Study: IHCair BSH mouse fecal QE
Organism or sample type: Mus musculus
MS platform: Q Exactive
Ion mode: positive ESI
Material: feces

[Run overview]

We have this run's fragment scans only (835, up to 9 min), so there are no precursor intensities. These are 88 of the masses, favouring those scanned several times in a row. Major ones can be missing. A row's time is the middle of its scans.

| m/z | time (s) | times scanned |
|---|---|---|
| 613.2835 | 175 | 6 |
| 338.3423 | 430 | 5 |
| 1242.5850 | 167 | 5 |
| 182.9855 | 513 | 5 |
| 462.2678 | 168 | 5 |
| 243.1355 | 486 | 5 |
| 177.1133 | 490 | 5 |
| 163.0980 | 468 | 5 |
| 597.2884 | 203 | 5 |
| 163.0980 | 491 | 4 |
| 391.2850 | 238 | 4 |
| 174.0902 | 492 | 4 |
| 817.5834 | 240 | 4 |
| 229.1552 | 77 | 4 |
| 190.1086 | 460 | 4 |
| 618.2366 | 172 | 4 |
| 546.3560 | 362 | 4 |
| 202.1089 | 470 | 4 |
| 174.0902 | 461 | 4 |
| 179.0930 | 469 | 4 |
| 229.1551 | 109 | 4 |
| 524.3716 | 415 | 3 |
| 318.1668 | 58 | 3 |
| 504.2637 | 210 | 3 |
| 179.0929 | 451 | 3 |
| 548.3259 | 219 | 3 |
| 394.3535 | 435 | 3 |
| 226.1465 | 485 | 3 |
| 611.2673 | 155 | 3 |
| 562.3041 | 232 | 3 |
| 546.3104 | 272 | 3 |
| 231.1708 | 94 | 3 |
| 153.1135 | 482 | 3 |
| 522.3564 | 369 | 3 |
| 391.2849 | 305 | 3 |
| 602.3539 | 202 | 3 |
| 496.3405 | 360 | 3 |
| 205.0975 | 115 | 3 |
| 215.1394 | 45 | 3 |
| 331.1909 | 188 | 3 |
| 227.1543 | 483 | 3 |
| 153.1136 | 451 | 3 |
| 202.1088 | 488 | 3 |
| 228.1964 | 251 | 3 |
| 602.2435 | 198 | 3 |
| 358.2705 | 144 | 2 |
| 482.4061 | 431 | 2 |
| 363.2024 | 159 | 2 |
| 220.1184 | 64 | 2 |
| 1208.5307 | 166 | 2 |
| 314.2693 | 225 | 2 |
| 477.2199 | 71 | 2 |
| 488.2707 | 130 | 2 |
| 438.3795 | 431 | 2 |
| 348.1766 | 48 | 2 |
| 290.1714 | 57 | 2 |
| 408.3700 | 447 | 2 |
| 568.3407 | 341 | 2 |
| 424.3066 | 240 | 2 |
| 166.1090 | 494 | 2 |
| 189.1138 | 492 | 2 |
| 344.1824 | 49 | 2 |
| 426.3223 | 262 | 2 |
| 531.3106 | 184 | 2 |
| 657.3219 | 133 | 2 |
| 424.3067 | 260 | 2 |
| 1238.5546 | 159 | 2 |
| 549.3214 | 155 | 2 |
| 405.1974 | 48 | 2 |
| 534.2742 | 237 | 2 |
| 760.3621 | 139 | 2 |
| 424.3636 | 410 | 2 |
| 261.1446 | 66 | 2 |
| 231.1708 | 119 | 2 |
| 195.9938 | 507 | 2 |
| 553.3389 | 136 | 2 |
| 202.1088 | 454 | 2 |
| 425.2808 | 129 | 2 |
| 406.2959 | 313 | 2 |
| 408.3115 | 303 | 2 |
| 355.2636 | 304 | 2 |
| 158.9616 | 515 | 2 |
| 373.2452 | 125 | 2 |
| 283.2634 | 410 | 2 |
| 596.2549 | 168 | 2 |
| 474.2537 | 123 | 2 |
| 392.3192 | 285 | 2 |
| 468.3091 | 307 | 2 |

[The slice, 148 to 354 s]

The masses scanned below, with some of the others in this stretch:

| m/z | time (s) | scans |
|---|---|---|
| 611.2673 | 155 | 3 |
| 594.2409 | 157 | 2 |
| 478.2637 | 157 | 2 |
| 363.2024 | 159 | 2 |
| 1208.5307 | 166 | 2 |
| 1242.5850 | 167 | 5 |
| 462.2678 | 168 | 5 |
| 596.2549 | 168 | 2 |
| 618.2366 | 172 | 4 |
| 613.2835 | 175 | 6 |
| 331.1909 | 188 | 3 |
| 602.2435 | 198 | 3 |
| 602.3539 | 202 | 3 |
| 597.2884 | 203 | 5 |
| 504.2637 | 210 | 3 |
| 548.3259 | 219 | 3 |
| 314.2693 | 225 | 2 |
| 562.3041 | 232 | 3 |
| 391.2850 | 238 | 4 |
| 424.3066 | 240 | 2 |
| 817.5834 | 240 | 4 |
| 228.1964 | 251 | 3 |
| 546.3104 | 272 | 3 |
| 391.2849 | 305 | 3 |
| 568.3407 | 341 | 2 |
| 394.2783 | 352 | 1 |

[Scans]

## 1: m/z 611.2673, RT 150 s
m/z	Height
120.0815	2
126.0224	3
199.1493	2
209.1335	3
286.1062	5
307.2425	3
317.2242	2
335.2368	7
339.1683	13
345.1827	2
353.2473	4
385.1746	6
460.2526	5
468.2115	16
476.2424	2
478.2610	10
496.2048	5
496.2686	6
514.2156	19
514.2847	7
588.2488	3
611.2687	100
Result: Ion C26H47N2O10S2+, likely [M+NH4]+ of C26H43NO10S2; structure open. Likely class: Steroids and steroid derivatives. This scan alone may not settle the call.
Ranked candidates for C26H43NO10S2 [M+NH4]+: Taurocholenate sulfate, CC(C=CC(=O)NCCS(=O)(=O)O)C1CCC2C3C(O)CC4CC(OS(=O)(=O)O)CCC4(C)C3CC(O)C12C: 8%; CC(CCC(=O)NCCS(=O)(=O)O)C1CCC2C3C(OS(=O)(=O)O)CC4CC(=O)CCC4(C)C3CC(O)C12C (in silico): 6%; CC(CCC(=O)NCCS(=O)(=O)O)C1CCC2C3C(O)CC4CC(=O)CCC4(C)C3CC(OS(=O)(=O)O)C12C (in silico): 4%; not listed: 82%
Peak assignments: m/z 611.2687 C26H47N2O10S2+ precursor; m/z 514.2847 C26H44NO7S+ (loss of H3NO3S); m/z 514.2156 C21H40NO9S2+ (loss of C5H7NO); m/z 496.2686 C26H40O9+•; m/z 496.2048 C21H38NO8S2+; m/z 468.2115 C23H36N2O4S2+•; m/z 209.1335 C16H17+; m/z 199.1493 C15H19+; m/z 126.0224 C2H8NO3S+; m/z 120.0815 C8H10N+

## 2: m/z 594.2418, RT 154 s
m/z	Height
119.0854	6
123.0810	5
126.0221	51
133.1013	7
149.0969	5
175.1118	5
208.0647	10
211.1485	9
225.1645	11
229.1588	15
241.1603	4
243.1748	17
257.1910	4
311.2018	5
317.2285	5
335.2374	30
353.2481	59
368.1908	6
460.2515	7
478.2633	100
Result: Appears at about the same time as scan 1, and together they fit one molecule, C26H43NO10S2, as [M+NH4]+ there and [M+H]+ here. The ion is then C26H44NO10S2+.
Ranked candidates for C26H43NO10S2 [M+H]+: CC(CCC(=O)NCCS(=O)(=O)O)C1CCC2C3C(OS(=O)(=O)O)CC4CC(=O)CCC4(C)C3CC(O)C12C (in silico): 8%; CC(CCC(=O)NCCS(=O)(=O)O)C1CCC2C3C(O)C=C4CC(OS(=O)(=O)O)CCC4(C)C3CC(O)C12C: 7%; CC(CCC(=O)NCCS(=O)(=O)O)C1CCC2C3C(O)CC4CC(=O)CCC4(C)C3CC(OS(=O)(=O)O)C12C (in silico): 6%; not listed: 79%
Peak assignments: m/z 353.2481 C24H33O2+; m/z 335.2374 C24H31O+; m/z 311.2018 C21H27O2+; m/z 257.1910 C18H25O+; m/z 243.1748 C17H23O+; m/z 229.1588 C16H21O+; m/z 225.1645 C17H21+; m/z 211.1485 C16H19+; m/z 208.0647 C7H14NO4S+; m/z 175.1118 C12H15O+; m/z 149.0969 C10H13O+; m/z 133.1013 C10H13+; m/z 126.0221 C2H8NO3S+; m/z 123.0810 C8H11O+; m/z 119.0854 C9H11+

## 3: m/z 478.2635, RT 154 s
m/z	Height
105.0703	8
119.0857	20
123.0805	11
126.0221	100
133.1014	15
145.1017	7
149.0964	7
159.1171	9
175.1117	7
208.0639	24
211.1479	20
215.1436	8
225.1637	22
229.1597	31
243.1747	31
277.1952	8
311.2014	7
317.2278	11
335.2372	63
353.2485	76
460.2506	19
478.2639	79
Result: Ion C26H40NO5S+, likely [M+H-2H2O]+ of C26H43NO7S; structure open. Likely class: Steroids and steroid derivatives.
Ranked candidates: CC(CCC(=O)NCCS(=O)(=O)O)C1CCC2C3C=CC4CC(=O)CCC4(C)C3CC(O)C12C as [M+H-H2O]+ (in silico): 7%; CC(CCC(=O)NCCS(=O)(=O)O)C1CCC2=C3CCC4CC(=O)CCC4(C)C3C=CC21C as [M+H]+ (in silico): 4%; not listed: 89%
Peak assignments: m/z 478.2639 C26H40NO5S+ precursor; m/z 460.2506 C26H38NO4S+ (loss of H2O); m/z 353.2485 C24H33O2+; m/z 335.2372 C24H31O+; m/z 317.2278 C24H29+; m/z 311.2014 C21H27O2+; m/z 277.1952 C21H25+; m/z 243.1747 C17H23O+; m/z 229.1597 C16H21O+; m/z 225.1637 C17H21+; m/z 215.1436 C15H19O+; m/z 211.1479 C16H19+; m/z 208.0639 C7H14NO4S+; m/z 175.1117 C12H15O+; m/z 159.1171 C12H15+; m/z 149.0964 C10H13O+; m/z 145.1017 C11H13+; m/z 133.1014 C10H13+; m/z 126.0221 C2H8NO3S+; m/z 123.0805 C8H11O+; m/z 119.0857 C9H11+; m/z 105.0703 C8H9+

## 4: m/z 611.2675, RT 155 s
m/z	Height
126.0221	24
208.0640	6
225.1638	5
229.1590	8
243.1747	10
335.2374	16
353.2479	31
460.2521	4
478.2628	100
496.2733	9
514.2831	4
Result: Ion C26H47N2O10S2+, likely [M+NH4]+ of C26H43NO10S2; structure open.

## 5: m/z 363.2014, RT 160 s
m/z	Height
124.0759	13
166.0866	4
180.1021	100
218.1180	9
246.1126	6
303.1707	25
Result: Best ion formula, uncertain: C18H27N4O4+.
Peak assignments: m/z 303.1707 C17H23N2O3+ (loss of CH4N2O); m/z 246.1126 C14H16NO3+; m/z 218.1180 C13H16NO2+; m/z 180.1021 C10H14NO2+; m/z 166.0866 C9H12NO2+; m/z 124.0759 C7H10NO+

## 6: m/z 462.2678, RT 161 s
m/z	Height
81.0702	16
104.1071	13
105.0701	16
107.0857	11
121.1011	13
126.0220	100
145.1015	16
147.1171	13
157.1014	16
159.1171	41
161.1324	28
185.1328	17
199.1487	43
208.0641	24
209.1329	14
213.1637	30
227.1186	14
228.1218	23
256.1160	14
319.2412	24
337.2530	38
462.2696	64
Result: Best ion formula, uncertain: C26H40NO4S+. May be an in-source fragment.
Peak assignments: m/z 462.2696 C26H40NO4S+ precursor; m/z 337.2530 C24H33O+; m/z 256.1160 C16H18NS+; m/z 213.1637 C16H21+; m/z 209.1329 C16H17+; m/z 208.0641 C7H14NO4S+; m/z 199.1487 C15H19+; m/z 185.1328 C14H17+; m/z 161.1324 C12H17+; m/z 159.1171 C12H15+; m/z 157.1014 C12H13+; m/z 147.1171 C11H15+; m/z 145.1015 C11H13+; m/z 126.0220 C2H8NO3S+; m/z 121.1011 C9H13+; m/z 107.0857 C8H11+; m/z 105.0701 C8H9+; m/z 104.1071 C5H14NO+; m/z 81.0702 C6H9+

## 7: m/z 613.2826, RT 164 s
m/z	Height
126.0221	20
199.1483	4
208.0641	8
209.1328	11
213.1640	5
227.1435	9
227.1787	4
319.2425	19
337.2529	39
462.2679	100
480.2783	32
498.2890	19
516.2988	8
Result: The ion is C26H49N2O10S2+.

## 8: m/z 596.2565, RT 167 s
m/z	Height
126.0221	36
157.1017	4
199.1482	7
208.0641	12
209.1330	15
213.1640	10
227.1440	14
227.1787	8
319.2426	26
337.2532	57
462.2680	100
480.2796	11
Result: The ion is C26H46NO10S2+.
Peak assignments: m/z 480.2796 C22H42NO10+; m/z 337.2532 C24H33O+; m/z 319.2426 C24H31+; m/z 227.1440 C16H19O+; m/z 213.1640 C16H21+; m/z 209.1330 C16H17+; m/z 208.0641 C7H14NO4S+; m/z 199.1482 C15H19+; m/z 157.1017 C12H13+; m/z 126.0221 C2H8NO3S+

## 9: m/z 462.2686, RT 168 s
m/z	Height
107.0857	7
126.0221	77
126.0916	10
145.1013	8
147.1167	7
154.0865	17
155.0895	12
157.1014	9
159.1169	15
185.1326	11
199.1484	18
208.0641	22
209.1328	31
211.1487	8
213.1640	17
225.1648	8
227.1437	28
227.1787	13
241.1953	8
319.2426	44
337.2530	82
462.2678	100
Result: Best ion formula, uncertain: C26H40NO4S+.
Peak assignments: m/z 462.2678 C26H40NO4S+ precursor; m/z 337.2530 C24H33O+; m/z 319.2426 C24H31+; m/z 241.1953 C18H25+; m/z 227.1437 C16H19O+; m/z 225.1648 C17H21+; m/z 213.1640 C16H21+; m/z 211.1487 C16H19+; m/z 209.1328 C16H17+; m/z 208.0641 C7H14NO4S+; m/z 199.1484 C15H19+; m/z 185.1326 C14H17+; m/z 159.1169 C12H15+; m/z 157.1014 C12H13+; m/z 155.0895 C9H15S+; m/z 154.0865 C8H12NO2+; m/z 147.1167 C11H15+; m/z 145.1013 C11H13+; m/z 126.0916 C7H12NO+; m/z 126.0221 C2H8NO3S+; m/z 107.0857 C8H11+

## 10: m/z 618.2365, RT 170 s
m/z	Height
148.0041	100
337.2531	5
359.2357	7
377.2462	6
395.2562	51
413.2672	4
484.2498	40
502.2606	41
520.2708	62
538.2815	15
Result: [M+Na]+ of C26H45NO10S2; a weak lead is 3-Sulfocholyltaurine, CC(CCC(=O)NCCS(=O)(=O)O)C1CCC2C3C(O)CC4CC(OS(=O)(=O)O)CCC4(C)C3CC(O)C12C or something close to it.
Ranked candidates for C26H45NO10S2 [M+Na]+: 3-Sulfocholyltaurine, CC(CCC(=O)NCCS(=O)(=O)O)C1CCC2C3C(O)CC4CC(OS(=O)(=O)O)CCC4(C)C3CC(O)C12C: 14%; CC(CCC(=O)NCCS(=O)(=O)O)C1CCC2C3C(OS(=O)(=O)O)CC4CC(O)CCC4(C)C3CC(O)C12C: 9%; CC(CCC(=O)NCCS(=O)(=O)O)C1CCC2C3C(OS(=O)(=O)O)C(O)C4CC(O)CCC4(C)C3CCC12C: 7%; not listed: 70%
Peak assignments: m/z 538.2815 C26H45NNaO7S+ (loss of SO3); m/z 520.2708 C26H43NNaO6S+ (loss of H2O4S); m/z 502.2606 C25H42O8S+•; m/z 484.2498 C25H40O7S+•; m/z 413.2672 C24H38NaO4+

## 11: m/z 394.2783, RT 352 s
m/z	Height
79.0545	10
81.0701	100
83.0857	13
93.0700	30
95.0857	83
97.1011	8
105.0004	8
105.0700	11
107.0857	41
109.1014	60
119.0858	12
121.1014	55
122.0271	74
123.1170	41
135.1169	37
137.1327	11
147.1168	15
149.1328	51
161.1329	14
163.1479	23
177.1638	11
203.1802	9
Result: Tentatively S-geranylgeranyl-cysteine, CC(C)=CCCC(C)=CCCC(C)=CCCC(C)=CCSCC(N)C(=O)O (C23H39NO2S, [M+H]+). Likely class: Prenol lipids.
Ranked candidates for C23H39NO2S [M+H]+: S-geranylgeranyl-cysteine, CC(C)=CCCC(C)=CCCC(C)=CCCC(C)=CCSCC(N)C(=O)O: 59%; CC(C)=CCCC(C)=CCC(C=C(C)CCC=C(C)C)SCC(N)C(=O)O: 6%; CC(C)=CCCC(C)=CCCC(C)=CCCC(C)=CCNC(CS)C(=O)O: 5%; CC(C)=CCCC(C)=CCCC(C)=CCCC(C)=CCOC(=O)C(N)CS: 3%; not listed: 27%
Peak assignments: m/z 203.1802 C15H23+; m/z 177.1638 C13H21+; m/z 163.1479 C12H19+; m/z 161.1329 C12H17+; m/z 149.1328 C11H17+; m/z 147.1168 C11H15+; m/z 137.1327 C10H17+; m/z 135.1169 C10H15+; m/z 123.1170 C9H15+; m/z 122.0271 C3H8NO2S+; m/z 121.1014 C9H13+; m/z 119.0858 C9H11+; m/z 109.1014 C8H13+; m/z 107.0857 C8H11+; m/z 105.0700 C8H9+; m/z 105.0004 C3H5O2S+; m/z 97.1011 C7H13+; m/z 95.0857 C7H11+; m/z 93.0700 C7H9+; m/z 83.0857 C6H11+; m/z 81.0701 C6H9+; m/z 79.0545 C6H7+

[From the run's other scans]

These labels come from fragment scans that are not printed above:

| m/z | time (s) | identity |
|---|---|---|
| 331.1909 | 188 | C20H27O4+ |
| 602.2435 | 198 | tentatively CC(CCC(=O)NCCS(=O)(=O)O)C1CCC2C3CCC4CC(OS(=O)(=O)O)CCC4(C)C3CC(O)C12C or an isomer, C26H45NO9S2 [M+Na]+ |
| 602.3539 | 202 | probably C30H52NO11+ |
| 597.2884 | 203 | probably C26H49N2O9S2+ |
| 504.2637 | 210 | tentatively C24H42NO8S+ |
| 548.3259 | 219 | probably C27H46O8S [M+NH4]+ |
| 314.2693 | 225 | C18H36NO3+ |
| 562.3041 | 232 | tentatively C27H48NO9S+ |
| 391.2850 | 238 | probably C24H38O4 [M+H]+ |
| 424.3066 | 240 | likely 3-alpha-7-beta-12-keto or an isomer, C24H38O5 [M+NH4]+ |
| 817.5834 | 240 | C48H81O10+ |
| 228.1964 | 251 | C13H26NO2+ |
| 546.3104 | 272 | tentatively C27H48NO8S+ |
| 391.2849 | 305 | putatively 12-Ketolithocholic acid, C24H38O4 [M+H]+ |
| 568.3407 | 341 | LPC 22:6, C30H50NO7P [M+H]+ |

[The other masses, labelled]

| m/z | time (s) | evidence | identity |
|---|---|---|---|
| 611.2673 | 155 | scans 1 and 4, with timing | probably [M+NH4]+ of the molecule that gives 594.2409 (C26H43NO10S2) |
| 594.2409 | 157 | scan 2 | probably C26H43NO10S2 [M+H]+ |
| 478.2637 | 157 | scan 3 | probably C26H43NO7S [M+H-2H2O]+ |
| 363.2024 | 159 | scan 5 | tentatively C18H27N4O4+ |
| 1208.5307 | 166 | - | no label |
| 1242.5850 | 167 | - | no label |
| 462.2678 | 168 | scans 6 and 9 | tentatively C26H40NO4S+ |
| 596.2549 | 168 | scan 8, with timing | probably [M+H]+ of the molecule that gives 618.2366 (tentatively 3-Sulfocholyltaurine or an isomer) |
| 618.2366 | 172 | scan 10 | tentatively 3-Sulfocholyltaurine or an isomer, C26H45NO10S2 [M+Na]+ |
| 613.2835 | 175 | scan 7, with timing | probably [M+NH4]+ of the molecule that gives 618.2366 (tentatively 3-Sulfocholyltaurine or an isomer) |
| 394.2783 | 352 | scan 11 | tentatively S-geranylgeranyl-cysteine, C23H39NO2S [M+H]+ |

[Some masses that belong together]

- At 157 s, 2 masses probably come from one molecule, C26H43NO10S2: 594.2409 [M+H]+ and 611.2673 [M+NH4]+.
- At 172 s, 3 masses probably come from one molecule, tentatively 3-Sulfocholyltaurine or an isomer (C26H45NO10S2): 618.2366 [M+Na]+, 596.2549 [M+H]+ and 613.2835 [M+NH4]+.